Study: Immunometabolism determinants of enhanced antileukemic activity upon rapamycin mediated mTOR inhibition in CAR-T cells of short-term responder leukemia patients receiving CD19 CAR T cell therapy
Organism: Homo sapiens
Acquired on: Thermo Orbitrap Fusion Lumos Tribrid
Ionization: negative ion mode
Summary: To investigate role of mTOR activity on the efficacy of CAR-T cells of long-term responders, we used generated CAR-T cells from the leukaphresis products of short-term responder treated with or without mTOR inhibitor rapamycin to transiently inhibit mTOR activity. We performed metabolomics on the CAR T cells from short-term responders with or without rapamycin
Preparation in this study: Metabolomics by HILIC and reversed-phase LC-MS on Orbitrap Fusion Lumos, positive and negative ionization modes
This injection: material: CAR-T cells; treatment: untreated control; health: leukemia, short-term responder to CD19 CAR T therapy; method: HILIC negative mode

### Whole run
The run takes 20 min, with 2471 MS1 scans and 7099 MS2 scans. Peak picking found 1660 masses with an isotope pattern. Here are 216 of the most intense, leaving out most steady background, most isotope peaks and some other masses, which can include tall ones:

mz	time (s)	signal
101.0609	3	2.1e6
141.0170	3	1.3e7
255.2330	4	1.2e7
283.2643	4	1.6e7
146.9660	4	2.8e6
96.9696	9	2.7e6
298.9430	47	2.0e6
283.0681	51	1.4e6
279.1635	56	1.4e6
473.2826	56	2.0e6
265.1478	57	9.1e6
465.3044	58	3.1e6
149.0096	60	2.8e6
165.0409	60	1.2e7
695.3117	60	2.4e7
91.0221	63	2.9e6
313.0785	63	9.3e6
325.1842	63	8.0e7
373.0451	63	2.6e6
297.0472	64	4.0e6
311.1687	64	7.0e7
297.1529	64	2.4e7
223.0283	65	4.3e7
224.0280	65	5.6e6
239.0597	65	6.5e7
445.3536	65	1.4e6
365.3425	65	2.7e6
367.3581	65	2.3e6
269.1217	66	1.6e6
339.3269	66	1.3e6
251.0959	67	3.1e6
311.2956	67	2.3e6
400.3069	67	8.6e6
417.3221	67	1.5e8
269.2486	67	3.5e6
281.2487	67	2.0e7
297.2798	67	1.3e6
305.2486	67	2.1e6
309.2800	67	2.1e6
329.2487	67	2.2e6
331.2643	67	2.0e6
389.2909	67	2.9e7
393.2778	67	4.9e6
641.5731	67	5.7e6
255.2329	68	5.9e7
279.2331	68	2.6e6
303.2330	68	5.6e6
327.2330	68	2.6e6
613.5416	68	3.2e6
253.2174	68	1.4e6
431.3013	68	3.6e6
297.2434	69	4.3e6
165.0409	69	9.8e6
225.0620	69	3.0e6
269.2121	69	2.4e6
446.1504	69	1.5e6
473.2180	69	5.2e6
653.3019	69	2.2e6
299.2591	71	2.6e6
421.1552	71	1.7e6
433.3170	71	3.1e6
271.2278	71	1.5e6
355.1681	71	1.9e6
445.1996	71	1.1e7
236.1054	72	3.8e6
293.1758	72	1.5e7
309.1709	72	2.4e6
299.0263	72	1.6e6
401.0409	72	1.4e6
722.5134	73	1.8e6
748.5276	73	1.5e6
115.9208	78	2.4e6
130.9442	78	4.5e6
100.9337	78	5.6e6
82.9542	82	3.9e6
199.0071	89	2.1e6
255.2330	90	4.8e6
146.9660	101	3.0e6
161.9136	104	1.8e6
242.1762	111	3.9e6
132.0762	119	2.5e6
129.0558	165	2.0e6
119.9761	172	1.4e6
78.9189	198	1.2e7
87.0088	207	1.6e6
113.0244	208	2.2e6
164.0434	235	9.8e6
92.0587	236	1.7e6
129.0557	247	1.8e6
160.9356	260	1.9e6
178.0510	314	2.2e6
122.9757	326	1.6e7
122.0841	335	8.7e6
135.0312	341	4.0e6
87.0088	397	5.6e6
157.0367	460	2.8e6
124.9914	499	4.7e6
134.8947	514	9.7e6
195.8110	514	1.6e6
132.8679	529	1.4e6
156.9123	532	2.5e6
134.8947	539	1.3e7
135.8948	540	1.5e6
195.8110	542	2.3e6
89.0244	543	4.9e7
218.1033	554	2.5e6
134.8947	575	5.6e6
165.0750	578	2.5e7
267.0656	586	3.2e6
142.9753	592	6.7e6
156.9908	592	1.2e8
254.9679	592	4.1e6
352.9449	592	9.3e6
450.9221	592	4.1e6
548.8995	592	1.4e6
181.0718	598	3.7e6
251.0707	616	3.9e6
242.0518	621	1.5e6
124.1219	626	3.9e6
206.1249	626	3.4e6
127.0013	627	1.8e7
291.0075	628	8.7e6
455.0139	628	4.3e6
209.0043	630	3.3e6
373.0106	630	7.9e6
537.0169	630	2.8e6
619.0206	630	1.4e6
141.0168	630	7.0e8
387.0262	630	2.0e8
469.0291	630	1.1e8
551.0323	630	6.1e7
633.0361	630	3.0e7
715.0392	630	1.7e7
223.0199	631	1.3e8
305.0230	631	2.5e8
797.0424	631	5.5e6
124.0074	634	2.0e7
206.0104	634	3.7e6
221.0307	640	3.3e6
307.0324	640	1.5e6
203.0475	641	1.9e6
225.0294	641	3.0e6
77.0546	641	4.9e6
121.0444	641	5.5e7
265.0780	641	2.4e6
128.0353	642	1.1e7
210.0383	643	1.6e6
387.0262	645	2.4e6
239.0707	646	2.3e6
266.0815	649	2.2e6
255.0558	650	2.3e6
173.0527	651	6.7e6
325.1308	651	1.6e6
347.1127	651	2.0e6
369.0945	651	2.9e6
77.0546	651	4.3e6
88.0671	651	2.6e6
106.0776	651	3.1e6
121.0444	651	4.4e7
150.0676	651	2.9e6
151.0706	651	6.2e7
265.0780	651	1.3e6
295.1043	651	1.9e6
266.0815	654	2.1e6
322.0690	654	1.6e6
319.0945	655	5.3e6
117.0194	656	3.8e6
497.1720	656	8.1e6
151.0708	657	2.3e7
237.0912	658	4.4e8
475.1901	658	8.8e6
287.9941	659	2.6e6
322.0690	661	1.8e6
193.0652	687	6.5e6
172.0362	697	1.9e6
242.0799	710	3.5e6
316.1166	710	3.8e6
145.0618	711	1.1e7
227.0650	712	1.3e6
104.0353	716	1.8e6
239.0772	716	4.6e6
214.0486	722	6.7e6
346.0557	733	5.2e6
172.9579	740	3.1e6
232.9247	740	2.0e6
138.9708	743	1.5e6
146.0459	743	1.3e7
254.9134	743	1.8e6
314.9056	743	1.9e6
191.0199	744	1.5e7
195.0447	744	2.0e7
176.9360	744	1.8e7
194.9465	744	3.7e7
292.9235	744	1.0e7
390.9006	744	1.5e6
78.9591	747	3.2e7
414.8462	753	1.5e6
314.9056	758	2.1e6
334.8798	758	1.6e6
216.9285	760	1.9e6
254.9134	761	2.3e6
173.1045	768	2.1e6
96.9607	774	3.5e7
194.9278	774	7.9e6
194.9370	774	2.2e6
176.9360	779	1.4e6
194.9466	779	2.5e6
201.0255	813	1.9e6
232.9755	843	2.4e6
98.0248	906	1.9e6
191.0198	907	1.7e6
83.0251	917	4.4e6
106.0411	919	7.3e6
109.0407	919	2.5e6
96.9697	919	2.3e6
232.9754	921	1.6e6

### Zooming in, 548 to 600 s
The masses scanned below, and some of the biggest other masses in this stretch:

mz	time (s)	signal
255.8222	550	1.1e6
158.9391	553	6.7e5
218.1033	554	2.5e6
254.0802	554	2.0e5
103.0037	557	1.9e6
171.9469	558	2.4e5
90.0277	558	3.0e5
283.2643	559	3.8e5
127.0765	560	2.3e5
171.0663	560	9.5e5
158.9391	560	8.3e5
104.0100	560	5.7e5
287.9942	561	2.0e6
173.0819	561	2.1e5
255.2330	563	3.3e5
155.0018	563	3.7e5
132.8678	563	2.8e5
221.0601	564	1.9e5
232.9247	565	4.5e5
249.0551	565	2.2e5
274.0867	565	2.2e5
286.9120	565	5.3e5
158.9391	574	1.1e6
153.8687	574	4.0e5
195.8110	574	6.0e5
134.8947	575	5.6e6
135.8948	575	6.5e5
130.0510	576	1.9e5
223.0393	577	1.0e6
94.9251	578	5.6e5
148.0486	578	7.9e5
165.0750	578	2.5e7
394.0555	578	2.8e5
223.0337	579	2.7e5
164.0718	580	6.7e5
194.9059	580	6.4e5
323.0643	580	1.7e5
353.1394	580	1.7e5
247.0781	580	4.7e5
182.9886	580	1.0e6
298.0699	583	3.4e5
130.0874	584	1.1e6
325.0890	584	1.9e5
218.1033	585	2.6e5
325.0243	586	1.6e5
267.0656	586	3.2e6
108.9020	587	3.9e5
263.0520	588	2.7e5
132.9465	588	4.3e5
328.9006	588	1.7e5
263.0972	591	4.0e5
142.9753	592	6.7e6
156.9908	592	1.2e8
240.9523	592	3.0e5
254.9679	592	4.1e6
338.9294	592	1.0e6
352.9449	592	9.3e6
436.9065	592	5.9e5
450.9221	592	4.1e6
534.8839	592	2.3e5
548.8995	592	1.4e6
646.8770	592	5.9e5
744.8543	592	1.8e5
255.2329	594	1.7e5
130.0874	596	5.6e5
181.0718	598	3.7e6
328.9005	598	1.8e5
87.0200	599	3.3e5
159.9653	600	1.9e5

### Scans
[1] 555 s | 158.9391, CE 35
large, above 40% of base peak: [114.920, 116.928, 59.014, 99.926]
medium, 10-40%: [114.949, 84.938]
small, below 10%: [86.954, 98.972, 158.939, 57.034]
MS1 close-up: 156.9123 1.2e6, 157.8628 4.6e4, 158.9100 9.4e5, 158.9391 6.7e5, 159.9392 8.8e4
Likely inorganic or metal-containing ion. (p = 0.80) The spectrum may be mixed.

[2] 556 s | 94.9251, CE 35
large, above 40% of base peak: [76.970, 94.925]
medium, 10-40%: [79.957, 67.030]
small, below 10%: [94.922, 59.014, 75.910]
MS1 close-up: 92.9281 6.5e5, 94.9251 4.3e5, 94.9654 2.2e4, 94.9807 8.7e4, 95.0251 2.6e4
Likely inorganic or metal-containing ion. (p = 0.80)

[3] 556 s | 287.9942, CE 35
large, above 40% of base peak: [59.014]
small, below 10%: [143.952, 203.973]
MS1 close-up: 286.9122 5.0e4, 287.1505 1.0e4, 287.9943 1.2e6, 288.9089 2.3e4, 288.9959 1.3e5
Low-mass fragments fit 59.014 C2H3O2-. Tentative formulas, best first: C8H8N3O5P2-, score 0.29.

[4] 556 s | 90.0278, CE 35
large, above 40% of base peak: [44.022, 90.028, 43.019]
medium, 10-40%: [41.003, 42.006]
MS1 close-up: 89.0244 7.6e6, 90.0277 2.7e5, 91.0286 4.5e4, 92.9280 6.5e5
Losses from the precursor: CH2O2 to 44.022. Composition C3H5O3-; not identified further. What was isolated is the M+1 isotope of that ion.

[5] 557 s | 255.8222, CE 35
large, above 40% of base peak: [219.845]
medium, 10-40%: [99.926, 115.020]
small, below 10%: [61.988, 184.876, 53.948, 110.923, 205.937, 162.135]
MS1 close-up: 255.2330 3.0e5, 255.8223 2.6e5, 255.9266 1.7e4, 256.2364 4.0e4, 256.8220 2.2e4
Likely inorganic or metal-containing ion. (p = 0.80) The spectrum may be mixed.

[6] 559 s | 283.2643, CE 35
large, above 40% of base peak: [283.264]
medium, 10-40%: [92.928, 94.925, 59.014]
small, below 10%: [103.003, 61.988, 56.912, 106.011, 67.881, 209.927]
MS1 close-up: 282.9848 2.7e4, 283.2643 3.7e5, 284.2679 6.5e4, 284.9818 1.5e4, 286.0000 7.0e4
Ion formula probably C18H35O2-.

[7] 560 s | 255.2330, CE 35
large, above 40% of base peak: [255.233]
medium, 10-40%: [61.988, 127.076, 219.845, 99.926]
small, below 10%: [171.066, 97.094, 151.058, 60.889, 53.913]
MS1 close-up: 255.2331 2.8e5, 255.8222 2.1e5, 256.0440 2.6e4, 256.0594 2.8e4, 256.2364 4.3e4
Ion formula probably C16H31O2-.

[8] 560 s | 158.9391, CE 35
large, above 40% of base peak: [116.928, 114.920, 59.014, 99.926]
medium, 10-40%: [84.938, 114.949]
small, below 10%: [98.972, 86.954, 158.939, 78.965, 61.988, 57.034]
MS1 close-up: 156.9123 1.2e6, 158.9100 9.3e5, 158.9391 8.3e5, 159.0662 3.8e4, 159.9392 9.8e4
Likely inorganic or metal-containing ion. (p = 0.80) The spectrum may be mixed.

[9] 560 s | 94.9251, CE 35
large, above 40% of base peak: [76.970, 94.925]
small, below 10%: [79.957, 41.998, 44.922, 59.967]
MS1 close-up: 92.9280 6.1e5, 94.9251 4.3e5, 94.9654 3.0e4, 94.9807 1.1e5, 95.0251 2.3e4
Likely inorganic or metal-containing ion. (p = 0.80)

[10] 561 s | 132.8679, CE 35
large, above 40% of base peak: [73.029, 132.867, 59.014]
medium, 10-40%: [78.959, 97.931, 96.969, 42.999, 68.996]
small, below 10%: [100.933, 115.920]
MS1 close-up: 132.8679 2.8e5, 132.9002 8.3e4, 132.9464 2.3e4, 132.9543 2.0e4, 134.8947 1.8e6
Not annotated.

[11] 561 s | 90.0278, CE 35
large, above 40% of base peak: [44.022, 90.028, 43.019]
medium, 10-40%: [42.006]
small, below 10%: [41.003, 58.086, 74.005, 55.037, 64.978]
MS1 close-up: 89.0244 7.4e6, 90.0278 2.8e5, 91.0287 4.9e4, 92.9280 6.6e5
Losses from the precursor: CH2O2 to 44.022. Composition C3H5O3-; not identified further. What was isolated is the M+1 isotope of that ion.

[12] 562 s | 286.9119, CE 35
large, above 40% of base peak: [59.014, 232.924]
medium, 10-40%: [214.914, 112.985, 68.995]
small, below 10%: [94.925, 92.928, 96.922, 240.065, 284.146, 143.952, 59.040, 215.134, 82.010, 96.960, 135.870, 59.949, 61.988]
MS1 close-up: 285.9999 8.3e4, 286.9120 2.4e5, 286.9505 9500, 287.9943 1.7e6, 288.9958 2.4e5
Likely inorganic or metal-containing ion. (p = 0.80)

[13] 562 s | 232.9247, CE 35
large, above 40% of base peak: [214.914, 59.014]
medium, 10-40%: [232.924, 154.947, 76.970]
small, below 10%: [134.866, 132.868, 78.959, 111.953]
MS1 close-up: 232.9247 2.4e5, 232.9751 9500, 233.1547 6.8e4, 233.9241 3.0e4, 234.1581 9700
Likely inorganic or metal-containing ion. (p = 0.80)

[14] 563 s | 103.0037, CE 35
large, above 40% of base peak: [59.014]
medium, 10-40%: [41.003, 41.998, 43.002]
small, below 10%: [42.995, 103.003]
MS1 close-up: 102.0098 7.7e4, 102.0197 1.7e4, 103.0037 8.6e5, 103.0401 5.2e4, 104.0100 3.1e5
Losses from the precursor: CO2 to 59.014. Low-mass fragments fit 59.014 C2H3O2-, 41.003 C2HO-.

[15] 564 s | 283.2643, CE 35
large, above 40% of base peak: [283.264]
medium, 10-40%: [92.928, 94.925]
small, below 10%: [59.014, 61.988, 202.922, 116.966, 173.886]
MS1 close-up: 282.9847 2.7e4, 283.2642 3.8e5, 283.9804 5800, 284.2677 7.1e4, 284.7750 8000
Ion formula probably C18H35O2-.

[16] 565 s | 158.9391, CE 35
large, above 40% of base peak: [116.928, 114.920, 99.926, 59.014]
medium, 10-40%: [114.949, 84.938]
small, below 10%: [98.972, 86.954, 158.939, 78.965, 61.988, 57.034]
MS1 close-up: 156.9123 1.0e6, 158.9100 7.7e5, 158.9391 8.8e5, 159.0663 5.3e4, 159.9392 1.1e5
Likely inorganic or metal-containing ion. (p = 0.80) The spectrum may be mixed.

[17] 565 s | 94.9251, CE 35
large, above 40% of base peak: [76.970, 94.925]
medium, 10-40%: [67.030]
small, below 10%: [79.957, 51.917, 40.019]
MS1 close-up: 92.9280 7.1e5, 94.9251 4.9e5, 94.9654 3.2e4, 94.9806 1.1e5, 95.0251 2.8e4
Likely inorganic or metal-containing ion. (p = 0.80)

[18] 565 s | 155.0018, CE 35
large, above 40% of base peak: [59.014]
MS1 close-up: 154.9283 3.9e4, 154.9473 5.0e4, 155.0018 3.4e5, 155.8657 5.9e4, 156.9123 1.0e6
Ion formula probably C3H7O5S-. This spectrum alone may not be enough to confirm it. (p = 0.84).
Ranked candidates for C3H8O5S [M-H]-: LLQ, O=S(=O)(O)CC(O)CO, p=0.45; 2,2-dihydroxypropane-1-sulfonic acid, CC(O)(O)CS(=O)(=O)O, p=0.03; not listed, p=0.52

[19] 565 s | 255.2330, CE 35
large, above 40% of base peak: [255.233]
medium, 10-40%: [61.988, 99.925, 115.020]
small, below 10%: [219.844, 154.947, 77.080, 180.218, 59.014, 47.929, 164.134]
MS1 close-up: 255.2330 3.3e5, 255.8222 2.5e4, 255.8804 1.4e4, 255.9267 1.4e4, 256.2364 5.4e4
Ion formula probably C16H31O2-.

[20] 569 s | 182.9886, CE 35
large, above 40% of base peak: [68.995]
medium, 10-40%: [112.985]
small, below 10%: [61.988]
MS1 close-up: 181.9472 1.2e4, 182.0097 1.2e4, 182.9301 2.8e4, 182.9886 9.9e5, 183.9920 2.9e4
Fragments: 112.985 C2F3O2-, 68.995 CF3-. Composition C3HF6O2-; not identified further. (p = 0.99) Likely class: Organooxygen compounds.

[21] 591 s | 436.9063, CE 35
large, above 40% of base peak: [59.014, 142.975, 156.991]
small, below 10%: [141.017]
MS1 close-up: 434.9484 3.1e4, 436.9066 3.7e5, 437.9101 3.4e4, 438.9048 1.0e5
Probably not a sample metabolite as such: salt cluster ion, C5H7O14PNa5-. (p = 0.85)

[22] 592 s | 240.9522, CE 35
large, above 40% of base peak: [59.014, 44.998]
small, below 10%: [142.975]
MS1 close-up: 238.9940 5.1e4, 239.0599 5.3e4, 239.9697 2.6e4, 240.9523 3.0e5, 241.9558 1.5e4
Probably not a sample metabolite as such: salt cluster ion, C5H7O6K2-. (p = 0.97)

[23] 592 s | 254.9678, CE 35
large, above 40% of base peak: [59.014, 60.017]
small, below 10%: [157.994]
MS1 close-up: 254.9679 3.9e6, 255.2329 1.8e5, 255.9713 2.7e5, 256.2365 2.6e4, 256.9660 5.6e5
Probably not a sample metabolite as such: salt cluster ion, C4H9O8PK-. (p = 0.96)

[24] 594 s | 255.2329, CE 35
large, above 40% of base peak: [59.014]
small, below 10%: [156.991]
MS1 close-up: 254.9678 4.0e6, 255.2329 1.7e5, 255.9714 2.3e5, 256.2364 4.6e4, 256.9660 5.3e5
Ion C16H31O2-, likely [M-H]- of C16H32O2; structure open. (p = 0.94) Likely class: Fatty Acyls. The spectrum may be mixed.

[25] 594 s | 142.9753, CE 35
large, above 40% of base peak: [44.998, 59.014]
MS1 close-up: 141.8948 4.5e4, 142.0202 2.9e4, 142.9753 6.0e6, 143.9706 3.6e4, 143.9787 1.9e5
Probably not a sample metabolite as such: salt cluster ion, C3H4O4K-. (p = 0.97)

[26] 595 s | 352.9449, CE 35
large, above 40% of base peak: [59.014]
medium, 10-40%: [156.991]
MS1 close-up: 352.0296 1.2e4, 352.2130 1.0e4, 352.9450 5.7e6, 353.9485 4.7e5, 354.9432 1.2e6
Probably not a sample metabolite as such: salt cluster ion, C6H12O10PK2-. (p = 0.96)

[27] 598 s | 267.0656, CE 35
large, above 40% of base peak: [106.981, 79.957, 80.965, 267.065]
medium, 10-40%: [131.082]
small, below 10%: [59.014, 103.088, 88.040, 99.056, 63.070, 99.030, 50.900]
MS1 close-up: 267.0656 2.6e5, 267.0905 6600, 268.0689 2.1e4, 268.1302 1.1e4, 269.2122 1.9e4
Composition C8H15N2O6S-; not identified further. (p = 1.00)

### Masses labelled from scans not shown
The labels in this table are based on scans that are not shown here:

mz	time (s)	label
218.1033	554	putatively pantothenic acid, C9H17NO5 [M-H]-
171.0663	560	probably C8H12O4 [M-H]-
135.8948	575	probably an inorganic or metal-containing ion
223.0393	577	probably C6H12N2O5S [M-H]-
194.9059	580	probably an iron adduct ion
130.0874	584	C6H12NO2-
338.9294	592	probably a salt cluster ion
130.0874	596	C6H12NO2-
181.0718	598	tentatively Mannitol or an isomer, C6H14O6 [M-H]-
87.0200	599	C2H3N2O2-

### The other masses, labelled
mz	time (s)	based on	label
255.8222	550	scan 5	probably an inorganic or metal-containing ion
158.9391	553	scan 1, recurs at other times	probably an inorganic or metal-containing ion (perhaps background, or a peak's tail)
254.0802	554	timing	probably [M+Cl]- of the molecule that gives 218.1033 (putatively pantothenic acid)
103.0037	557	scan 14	unassigned
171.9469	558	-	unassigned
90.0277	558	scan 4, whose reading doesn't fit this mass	unassigned
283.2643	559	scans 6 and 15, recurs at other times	tentatively C18H35O2- (perhaps background, or a peak's tail)
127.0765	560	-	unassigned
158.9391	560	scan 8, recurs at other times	probably an inorganic or metal-containing ion (perhaps background, or a peak's tail)
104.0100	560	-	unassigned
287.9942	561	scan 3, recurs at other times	unassigned (perhaps background, or a peak's tail)
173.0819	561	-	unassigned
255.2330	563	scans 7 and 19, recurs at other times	tentatively C16H31O2- (perhaps background, or a peak's tail)
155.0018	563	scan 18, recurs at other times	tentatively C3H7O5S- (perhaps background, or a peak's tail)
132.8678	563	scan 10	unassigned
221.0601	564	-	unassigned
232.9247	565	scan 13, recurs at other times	probably an inorganic or metal-containing ion (perhaps background, or a peak's tail)
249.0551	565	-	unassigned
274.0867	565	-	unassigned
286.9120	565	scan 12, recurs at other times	probably an inorganic or metal-containing ion (perhaps background, or a peak's tail)
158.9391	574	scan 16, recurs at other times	probably an inorganic or metal-containing ion (perhaps background, or a peak's tail)
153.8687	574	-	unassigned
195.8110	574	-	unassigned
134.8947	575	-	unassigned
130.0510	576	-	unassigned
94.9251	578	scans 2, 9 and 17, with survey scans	probably an isotope peak of 92.9280
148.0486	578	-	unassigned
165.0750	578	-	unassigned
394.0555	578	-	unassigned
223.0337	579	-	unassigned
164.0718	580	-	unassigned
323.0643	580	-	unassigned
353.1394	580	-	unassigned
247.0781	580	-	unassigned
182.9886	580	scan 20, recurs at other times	C3HF6O2- (perhaps background, or a peak's tail)
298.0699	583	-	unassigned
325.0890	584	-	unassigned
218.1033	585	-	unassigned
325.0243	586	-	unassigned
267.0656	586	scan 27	C8H15N2O6S-
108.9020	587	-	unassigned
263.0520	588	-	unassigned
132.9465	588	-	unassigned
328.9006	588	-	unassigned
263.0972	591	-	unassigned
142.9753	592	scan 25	probably a salt cluster ion
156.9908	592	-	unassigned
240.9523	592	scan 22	probably a salt cluster ion
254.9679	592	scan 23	probably a salt cluster ion
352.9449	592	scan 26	probably a salt cluster ion
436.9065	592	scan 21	probably a salt cluster ion
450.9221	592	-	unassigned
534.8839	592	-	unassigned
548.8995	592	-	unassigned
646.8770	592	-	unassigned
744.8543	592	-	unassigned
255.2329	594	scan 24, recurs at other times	probably C16H32O2 [M-H]- (the spectrum may be mixed) (perhaps background, or a peak's tail)
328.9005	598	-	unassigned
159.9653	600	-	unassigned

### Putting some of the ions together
- At 554 s, 2 masses probably come from one molecule, putatively pantothenic acid (C9H17NO5): 218.1033 [M-H]- and 254.0802 [M+Cl]-.